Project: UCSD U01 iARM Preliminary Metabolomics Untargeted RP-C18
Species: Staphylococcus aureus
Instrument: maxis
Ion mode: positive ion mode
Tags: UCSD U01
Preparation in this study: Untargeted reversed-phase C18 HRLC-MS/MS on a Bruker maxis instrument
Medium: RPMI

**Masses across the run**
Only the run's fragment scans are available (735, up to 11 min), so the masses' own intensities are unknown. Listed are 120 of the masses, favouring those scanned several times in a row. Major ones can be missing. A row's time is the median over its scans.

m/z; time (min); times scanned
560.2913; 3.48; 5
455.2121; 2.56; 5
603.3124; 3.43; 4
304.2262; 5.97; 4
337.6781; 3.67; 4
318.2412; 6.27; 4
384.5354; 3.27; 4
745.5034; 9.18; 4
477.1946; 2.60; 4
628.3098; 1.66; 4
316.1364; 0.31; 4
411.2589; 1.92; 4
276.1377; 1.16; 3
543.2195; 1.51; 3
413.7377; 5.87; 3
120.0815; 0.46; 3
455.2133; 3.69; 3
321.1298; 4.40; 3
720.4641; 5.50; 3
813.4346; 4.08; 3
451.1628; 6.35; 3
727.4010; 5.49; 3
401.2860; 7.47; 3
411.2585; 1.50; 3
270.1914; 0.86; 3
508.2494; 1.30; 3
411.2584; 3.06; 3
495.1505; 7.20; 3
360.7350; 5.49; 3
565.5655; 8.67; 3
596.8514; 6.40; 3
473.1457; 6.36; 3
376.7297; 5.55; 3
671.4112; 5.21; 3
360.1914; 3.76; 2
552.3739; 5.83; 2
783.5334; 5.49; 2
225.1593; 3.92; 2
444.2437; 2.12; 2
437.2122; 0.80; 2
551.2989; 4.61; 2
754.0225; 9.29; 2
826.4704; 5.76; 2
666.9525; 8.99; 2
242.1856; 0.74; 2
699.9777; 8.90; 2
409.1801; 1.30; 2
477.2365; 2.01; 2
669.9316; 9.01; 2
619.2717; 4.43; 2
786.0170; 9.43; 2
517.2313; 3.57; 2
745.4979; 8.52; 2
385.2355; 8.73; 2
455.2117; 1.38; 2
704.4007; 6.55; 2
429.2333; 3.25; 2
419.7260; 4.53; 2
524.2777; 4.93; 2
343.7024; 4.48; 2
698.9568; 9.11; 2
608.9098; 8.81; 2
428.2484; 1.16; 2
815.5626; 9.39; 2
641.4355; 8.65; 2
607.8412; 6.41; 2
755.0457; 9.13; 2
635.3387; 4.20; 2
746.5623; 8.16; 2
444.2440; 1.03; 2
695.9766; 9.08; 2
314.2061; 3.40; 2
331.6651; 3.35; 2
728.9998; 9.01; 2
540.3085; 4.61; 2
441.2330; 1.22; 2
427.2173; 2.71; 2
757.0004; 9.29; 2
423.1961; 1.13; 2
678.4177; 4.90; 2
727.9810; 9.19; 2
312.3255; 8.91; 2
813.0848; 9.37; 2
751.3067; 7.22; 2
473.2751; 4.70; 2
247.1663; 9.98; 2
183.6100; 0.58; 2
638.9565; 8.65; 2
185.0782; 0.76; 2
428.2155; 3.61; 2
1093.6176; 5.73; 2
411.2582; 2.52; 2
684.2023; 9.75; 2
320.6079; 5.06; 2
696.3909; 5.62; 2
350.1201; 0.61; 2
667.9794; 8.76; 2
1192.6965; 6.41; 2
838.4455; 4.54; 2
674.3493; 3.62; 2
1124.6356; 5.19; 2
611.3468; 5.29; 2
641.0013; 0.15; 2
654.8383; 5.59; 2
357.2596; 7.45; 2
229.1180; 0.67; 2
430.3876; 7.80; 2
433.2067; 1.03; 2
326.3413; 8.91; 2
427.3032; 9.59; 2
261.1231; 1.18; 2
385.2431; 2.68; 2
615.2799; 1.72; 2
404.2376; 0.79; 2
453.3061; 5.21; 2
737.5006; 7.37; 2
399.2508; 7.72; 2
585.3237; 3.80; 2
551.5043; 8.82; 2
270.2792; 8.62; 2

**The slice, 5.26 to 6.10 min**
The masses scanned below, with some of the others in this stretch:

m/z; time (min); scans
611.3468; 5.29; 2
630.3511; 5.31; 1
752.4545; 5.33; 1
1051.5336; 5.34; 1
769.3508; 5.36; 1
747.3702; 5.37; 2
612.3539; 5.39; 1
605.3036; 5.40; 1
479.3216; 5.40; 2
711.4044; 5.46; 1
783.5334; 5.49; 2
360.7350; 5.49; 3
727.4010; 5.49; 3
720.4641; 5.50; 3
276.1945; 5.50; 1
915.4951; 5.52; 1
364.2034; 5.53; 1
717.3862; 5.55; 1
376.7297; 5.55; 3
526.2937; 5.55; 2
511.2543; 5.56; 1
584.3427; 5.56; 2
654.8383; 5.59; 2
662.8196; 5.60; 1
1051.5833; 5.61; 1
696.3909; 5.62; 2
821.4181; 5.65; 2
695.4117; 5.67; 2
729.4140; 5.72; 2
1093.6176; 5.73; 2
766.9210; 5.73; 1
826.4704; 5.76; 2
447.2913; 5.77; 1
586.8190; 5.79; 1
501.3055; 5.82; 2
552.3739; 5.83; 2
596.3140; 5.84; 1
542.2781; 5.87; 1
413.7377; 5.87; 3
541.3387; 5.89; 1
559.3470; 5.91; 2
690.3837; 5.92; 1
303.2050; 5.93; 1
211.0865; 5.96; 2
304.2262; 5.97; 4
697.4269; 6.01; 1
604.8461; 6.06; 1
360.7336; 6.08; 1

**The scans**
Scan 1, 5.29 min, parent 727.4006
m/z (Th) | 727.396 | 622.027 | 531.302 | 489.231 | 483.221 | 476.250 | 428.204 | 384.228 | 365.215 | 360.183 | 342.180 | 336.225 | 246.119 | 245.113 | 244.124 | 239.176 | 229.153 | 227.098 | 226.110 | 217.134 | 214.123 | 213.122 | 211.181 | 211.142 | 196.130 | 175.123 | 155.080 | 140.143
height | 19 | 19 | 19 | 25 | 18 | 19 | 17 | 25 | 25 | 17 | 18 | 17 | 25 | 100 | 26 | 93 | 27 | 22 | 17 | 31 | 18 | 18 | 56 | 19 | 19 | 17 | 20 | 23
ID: Small ions: 140.143 C9H18N+.

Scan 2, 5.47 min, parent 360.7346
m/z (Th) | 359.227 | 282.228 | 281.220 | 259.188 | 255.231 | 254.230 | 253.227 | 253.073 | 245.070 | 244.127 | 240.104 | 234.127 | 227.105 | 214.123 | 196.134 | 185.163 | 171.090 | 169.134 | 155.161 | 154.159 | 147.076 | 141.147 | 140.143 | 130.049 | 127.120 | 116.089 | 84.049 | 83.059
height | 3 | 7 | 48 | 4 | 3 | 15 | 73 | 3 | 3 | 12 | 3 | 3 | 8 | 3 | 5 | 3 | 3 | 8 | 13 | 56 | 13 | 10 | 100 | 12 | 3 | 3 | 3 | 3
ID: Small ions: 154.159 C10H20N+, 140.143 C9H18N+.

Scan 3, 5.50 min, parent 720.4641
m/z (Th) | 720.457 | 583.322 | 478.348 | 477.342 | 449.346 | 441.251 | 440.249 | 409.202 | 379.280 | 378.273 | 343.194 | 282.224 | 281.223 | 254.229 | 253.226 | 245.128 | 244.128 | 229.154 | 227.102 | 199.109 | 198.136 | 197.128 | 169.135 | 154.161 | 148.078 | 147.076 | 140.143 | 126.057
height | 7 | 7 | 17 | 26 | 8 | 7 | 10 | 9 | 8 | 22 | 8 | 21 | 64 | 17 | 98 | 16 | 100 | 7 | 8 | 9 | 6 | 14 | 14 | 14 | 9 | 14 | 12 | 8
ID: Small ions: 154.161 C10H20N+, 140.143 C9H18N+, 126.057 C6H8NO2+.

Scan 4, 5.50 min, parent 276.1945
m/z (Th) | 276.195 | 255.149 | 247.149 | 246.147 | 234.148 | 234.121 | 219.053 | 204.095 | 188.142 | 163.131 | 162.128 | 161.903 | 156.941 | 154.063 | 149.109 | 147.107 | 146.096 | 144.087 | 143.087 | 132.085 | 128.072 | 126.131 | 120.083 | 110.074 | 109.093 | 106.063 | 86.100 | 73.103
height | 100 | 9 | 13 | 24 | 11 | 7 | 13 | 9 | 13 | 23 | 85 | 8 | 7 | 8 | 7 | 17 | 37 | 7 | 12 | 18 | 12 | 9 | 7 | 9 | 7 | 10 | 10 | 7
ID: Ion formula probably C17H26NO2+. A better scan would help confirm this.
Fragment ions:
73.103 C5H13+
120.083 C8H10N+
128.072 C6H10NO2+
143.087 C11H11+
146.096 C10H12N+
162.128 C11H16N+
188.142 C13H18N+ (loss of C4H8O2)
234.148 C14H20NO2+ (loss of C3H6)
246.147 C15H20NO2+ (loss of C2H6)
276.195 C17H26NO2+ precursor
Ranked candidates for C17H25NO2 [M+H]+:
Cc1cccc(N(C(C=O)C(C)C)C(C=O)C(C)C)c1 (0.11)
other (0.89)

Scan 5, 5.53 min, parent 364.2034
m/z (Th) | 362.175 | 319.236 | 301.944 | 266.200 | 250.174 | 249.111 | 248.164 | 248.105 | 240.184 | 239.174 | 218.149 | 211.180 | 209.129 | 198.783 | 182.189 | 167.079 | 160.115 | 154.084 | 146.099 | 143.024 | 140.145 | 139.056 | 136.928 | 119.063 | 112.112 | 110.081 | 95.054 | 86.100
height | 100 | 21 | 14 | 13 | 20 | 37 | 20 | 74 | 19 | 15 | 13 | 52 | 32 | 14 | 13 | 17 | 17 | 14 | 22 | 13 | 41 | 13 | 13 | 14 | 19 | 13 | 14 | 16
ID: Small ions: 140.145 C9H18N+, 112.112 C7H14N+.

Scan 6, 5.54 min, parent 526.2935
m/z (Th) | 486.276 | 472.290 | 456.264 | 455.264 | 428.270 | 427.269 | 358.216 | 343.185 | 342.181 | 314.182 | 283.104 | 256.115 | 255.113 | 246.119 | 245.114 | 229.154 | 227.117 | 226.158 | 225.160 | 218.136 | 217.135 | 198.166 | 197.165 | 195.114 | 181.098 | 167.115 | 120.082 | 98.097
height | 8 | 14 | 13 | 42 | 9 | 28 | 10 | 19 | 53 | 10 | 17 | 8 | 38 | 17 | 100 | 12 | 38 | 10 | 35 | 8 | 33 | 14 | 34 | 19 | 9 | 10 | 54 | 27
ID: Small ions: 98.097 C6H12N+.

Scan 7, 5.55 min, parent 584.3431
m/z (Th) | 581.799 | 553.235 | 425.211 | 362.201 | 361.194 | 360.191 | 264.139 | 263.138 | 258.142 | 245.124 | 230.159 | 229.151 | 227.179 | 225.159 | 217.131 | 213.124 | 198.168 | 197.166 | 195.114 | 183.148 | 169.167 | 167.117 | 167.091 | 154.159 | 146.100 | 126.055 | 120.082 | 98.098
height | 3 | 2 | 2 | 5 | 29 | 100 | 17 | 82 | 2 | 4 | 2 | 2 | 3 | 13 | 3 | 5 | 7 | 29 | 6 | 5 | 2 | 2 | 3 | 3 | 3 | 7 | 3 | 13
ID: Ion C31H46N5O6+, likely [M+H]+ of C31H45N5O6; structure open. Likely class: Polypeptides.
Fragment ions:
98.098 C6H12N+
126.055 C6H8NO2+
195.114 C10H15N2O2+
197.166 C11H21N2O+
213.124 C10H17N2O3+
225.159 C12H21N2O2+

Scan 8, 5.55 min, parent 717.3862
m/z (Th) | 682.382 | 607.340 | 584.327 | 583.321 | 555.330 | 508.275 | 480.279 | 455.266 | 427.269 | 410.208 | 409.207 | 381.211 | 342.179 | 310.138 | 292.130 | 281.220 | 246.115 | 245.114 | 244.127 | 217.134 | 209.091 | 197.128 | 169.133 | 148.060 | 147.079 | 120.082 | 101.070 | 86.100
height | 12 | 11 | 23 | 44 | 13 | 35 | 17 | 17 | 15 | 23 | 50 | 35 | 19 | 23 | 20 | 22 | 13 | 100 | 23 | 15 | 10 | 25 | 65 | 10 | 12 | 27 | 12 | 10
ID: Mass differences fit C6H10O5 to 555.330. Small ions: 101.070 C4H9N2O+.

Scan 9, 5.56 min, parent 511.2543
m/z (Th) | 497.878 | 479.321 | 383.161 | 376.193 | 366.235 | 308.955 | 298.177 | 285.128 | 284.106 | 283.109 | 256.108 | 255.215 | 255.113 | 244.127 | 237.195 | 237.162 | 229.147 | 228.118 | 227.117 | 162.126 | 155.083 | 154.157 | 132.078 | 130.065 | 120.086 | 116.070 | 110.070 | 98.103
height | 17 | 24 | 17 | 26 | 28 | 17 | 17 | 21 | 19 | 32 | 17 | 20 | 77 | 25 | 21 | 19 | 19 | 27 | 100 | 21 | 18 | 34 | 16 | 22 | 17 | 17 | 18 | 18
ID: Ion C27H35N4O6+, likely [M+H]+ of C27H34N4O6; structure open. A better scan would help confirm this.
Fragment ions:
110.070 C5H8N3+
116.070 C5H10NO2+
130.065 C9H8N+
132.078 C4H10N3O2+
155.083 C7H11N2O2+
229.147 C13H17N4+
237.162 C13H21N2O2+
256.108 C14H14N3O2+
283.109 C16H15N2O3+
284.106 C15H14N3O3+
285.128 C21H17O+
298.177 C14H24N3O4+
376.193 C24H26NO3+
383.161 C21H23N2O5+

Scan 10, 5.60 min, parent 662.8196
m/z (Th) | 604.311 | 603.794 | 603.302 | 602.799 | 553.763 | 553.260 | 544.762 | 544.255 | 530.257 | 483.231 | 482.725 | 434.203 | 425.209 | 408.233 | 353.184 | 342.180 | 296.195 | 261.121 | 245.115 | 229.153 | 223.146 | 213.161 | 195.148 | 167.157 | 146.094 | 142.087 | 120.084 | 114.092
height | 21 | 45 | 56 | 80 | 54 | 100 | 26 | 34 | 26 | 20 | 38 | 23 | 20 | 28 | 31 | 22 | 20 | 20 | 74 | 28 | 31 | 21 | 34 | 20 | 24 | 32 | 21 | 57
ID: Mass differences fit C2H4O2 to 602.799. Small ions: 167.157 C10H19N2+.

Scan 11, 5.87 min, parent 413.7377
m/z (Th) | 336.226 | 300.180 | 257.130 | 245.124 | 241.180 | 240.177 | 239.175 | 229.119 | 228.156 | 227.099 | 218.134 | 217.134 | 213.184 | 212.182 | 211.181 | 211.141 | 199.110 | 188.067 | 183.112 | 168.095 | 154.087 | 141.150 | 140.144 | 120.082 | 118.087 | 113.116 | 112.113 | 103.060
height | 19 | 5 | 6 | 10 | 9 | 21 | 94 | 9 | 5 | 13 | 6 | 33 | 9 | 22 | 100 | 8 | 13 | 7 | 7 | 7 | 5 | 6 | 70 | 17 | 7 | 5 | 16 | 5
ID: Small ions: 140.144 C9H18N+, 118.087 C5H12NO2+, 112.113 C7H14N+.

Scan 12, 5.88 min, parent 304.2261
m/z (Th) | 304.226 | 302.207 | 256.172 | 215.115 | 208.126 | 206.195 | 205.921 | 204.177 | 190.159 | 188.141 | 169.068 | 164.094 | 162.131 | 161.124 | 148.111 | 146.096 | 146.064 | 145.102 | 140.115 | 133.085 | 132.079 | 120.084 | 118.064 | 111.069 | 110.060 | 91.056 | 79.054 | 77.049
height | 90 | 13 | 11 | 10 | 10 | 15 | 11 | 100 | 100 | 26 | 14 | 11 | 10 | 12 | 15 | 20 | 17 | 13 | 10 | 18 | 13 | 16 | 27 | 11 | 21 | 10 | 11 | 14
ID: Ion formula probably C19H30NO2+.
Fragment ions:
79.054 C6H7+
91.056 C7H7+
110.060 C6H8NO+
145.102 C11H13+
146.096 C10H12N+
148.111 C10H14N+
190.159 C13H20N+
204.177 C14H22N+
256.172 C17H22NO+
304.226 C19H30NO2+ precursor

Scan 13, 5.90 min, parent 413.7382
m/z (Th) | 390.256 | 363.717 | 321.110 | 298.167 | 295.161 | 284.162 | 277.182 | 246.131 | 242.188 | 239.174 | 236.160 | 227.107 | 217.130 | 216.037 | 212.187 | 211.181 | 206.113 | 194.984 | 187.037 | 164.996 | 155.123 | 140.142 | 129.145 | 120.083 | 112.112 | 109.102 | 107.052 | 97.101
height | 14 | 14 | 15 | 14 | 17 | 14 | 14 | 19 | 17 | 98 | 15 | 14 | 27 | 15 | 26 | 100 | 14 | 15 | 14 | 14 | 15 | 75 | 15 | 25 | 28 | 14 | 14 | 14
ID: Small ions: 140.142 C9H18N+, 112.112 C7H14N+, 97.101 C7H13+.

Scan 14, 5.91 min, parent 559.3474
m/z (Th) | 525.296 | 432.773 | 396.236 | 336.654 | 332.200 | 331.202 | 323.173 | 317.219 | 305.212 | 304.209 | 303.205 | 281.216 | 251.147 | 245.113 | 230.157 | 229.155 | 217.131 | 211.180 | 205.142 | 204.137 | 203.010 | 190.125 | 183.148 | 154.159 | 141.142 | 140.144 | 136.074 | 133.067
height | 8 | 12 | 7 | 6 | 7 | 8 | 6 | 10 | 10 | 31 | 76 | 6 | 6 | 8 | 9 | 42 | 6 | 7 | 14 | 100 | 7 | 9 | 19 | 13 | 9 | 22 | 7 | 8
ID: Small ions: 154.159 C10H20N+, 140.144 C9H18N+.

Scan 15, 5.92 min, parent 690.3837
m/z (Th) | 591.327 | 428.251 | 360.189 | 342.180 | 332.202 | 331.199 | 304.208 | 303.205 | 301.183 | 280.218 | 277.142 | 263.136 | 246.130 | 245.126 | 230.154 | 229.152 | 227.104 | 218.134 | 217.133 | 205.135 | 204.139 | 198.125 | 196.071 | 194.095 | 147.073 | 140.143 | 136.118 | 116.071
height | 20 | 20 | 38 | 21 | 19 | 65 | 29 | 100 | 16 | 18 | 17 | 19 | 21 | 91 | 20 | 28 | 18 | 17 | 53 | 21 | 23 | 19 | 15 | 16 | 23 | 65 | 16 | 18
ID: Ion C38H52N5O7+, likely [M+H]+ of C38H51N5O7; structure open. A better scan would help confirm this.
Fragment ions:
116.071 C5H10NO2+
140.143 C9H18N+
194.095 C14H12N+
196.071 C8H10N3O3+
198.125 C9H16N3O2+
204.139 C13H18NO+
205.135 C12H17N2O+
227.104 C10H15N2O4+
230.154 C15H20NO+
245.126 C9H17N4O4+
263.136 C9H19N4O5+
591.327 C33H43N4O6+ (loss of C5H9NO)

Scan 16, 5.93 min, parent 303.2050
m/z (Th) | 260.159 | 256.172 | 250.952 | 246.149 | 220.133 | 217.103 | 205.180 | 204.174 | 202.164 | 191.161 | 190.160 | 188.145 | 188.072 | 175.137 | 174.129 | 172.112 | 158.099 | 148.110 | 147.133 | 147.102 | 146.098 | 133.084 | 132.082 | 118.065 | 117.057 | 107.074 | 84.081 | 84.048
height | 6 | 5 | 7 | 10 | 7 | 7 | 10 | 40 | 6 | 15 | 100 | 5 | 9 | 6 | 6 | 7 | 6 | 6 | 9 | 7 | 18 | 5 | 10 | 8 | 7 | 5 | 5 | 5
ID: Formula candidates: C18H27N2O2+ 0.16.

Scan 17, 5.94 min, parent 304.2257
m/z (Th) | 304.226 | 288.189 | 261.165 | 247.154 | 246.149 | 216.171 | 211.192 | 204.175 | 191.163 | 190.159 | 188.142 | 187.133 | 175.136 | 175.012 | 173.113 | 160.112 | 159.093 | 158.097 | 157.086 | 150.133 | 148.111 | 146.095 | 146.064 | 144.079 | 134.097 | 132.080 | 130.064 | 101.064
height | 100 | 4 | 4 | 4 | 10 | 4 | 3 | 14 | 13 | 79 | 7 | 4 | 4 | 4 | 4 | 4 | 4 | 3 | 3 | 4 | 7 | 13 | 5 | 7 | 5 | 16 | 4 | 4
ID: Ion formula probably C19H30NO2+.
Fragment ions:
130.064 C9H8N+
132.080 C9H10N+
134.097 C9H12N+
146.095 C10H12N+
148.111 C10H14N+
158.097 C11H12N+
160.112 C11H14N+
190.159 C13H20N+
204.175 C14H22N+
246.149 C15H20NO2+ (loss of C4H10)
304.226 C19H30NO2+ precursor

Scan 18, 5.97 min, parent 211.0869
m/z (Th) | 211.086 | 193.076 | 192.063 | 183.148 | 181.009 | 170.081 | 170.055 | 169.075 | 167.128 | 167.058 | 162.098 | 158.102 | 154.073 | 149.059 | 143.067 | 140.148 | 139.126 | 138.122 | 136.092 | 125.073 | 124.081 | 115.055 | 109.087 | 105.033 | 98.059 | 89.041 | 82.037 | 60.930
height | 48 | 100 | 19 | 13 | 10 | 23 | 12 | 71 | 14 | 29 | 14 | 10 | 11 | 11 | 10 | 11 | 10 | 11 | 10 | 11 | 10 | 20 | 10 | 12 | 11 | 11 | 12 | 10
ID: Ion C13H11N2O+, likely [M+H]+ of C13H10N2O; structure open.

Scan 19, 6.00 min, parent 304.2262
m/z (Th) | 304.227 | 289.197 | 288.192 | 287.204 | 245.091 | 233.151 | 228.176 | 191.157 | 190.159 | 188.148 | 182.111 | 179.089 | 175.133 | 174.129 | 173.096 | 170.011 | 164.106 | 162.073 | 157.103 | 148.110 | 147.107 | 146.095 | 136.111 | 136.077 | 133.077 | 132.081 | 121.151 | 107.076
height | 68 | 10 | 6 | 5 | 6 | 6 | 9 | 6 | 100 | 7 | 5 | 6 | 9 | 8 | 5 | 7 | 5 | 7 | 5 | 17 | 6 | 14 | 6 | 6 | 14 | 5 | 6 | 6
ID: Ion formula probably C19H30NO2+.
Fragment ions:
132.081 C9H10N+
136.077 C8H10NO+
136.111 C9H14N+
146.095 C10H12N+
157.103 C12H13+
164.106 C10H14NO+
173.096 C12H13O+
174.129 C12H16N+
190.159 C13H20N+
228.176 C16H22N+ (loss of C3H8O2)
287.204 C19H27O2+ (loss of NH3)
304.227 C19H30NO2+ precursor

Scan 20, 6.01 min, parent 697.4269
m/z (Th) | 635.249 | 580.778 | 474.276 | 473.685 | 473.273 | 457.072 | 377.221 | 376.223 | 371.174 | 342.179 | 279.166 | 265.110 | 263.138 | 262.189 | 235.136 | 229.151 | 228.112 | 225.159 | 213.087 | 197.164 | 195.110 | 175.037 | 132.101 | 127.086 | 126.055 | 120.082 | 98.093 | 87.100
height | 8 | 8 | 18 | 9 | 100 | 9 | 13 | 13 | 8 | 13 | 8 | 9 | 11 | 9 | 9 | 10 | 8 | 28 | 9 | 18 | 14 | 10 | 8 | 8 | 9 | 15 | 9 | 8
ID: Ion C37H57N6O7+, likely [M+H]+ of C37H56N6O7; structure open. Likely class: Polypeptides. A better scan would help confirm this.
Fragment ions:
120.082 C8H10N+
126.055 C6H8NO2+
127.086 C6H11N2O+
195.110 C5H15N4O4+
262.189 C10H24N5O3+
279.166 C10H23N4O5+

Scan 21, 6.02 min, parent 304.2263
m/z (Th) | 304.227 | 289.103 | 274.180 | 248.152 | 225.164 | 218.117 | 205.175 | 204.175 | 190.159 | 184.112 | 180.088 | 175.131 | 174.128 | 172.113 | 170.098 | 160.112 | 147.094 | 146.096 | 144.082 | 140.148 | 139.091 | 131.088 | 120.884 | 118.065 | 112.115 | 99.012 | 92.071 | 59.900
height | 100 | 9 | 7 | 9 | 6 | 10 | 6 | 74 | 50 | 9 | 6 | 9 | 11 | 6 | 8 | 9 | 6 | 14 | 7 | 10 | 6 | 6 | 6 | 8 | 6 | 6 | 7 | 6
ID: Formula candidates: C19H30NO2+ 0.58. If C19H30NO2+: peaks explained: 274.180 C17H24NO2+, 225.164 C17H21+, 218.117 C13H16NO2+, 204.175 C14H22N+, 190.159 C13H20N+, 174.128 C12H16N+, 172.113 C12H14N+, 160.112 C11H14N+, 146.096 C10H12N+, 144.082 C10H10N+, 118.065 C8H8N+, 92.071 C3H10NO2+.

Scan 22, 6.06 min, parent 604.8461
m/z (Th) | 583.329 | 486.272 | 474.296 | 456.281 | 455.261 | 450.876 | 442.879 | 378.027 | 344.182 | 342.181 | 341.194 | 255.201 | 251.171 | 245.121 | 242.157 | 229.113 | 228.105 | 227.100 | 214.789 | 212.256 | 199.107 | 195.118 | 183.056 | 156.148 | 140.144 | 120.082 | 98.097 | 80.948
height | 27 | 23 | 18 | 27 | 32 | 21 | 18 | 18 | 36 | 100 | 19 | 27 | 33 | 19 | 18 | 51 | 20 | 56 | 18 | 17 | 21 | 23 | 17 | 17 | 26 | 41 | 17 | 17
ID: Small ions: 140.144 C9H18N+, 98.097 C6H12N+.

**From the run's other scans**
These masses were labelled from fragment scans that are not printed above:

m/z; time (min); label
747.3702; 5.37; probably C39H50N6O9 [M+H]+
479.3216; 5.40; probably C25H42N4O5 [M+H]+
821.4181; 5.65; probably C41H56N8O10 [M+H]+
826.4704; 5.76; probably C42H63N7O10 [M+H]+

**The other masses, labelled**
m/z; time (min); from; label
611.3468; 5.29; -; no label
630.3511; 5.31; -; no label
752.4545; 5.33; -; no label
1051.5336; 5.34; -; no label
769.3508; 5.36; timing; probably [M+Na]+ of the molecule that gives 747.3702 (C39H50N6O9)
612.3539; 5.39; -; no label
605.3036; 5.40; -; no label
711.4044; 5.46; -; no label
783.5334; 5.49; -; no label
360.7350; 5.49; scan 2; no label
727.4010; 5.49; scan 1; no label
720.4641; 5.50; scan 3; no label
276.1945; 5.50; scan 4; tentatively C17H26NO2+
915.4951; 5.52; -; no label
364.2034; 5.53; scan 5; no label
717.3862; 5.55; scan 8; no label
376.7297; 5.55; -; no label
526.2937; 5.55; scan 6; no label
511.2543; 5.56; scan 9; probably C27H34N4O6 [M+H]+
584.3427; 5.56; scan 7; probably C31H45N5O6 [M+H]+
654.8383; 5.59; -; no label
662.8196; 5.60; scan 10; no label
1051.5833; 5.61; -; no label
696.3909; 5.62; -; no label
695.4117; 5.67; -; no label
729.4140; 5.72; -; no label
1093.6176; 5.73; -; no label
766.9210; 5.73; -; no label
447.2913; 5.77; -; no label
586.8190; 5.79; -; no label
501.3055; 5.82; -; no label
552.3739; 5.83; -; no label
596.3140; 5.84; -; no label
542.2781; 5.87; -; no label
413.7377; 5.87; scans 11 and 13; no label
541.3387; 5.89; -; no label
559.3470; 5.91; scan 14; no label
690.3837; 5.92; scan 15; probably C38H51N5O7 [M+H]+
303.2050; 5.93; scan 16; no label
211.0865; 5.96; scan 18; probably C13H10N2O [M+H]+
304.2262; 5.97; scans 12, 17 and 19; tentatively C19H30NO2+
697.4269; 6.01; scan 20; probably C37H56N6O7 [M+H]+
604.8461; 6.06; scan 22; no label
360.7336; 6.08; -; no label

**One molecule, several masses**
- At 5.37 min, 2 masses probably come from one molecule, C39H50N6O9: 747.3702 [M+H]+ and 769.3508 [M+Na]+.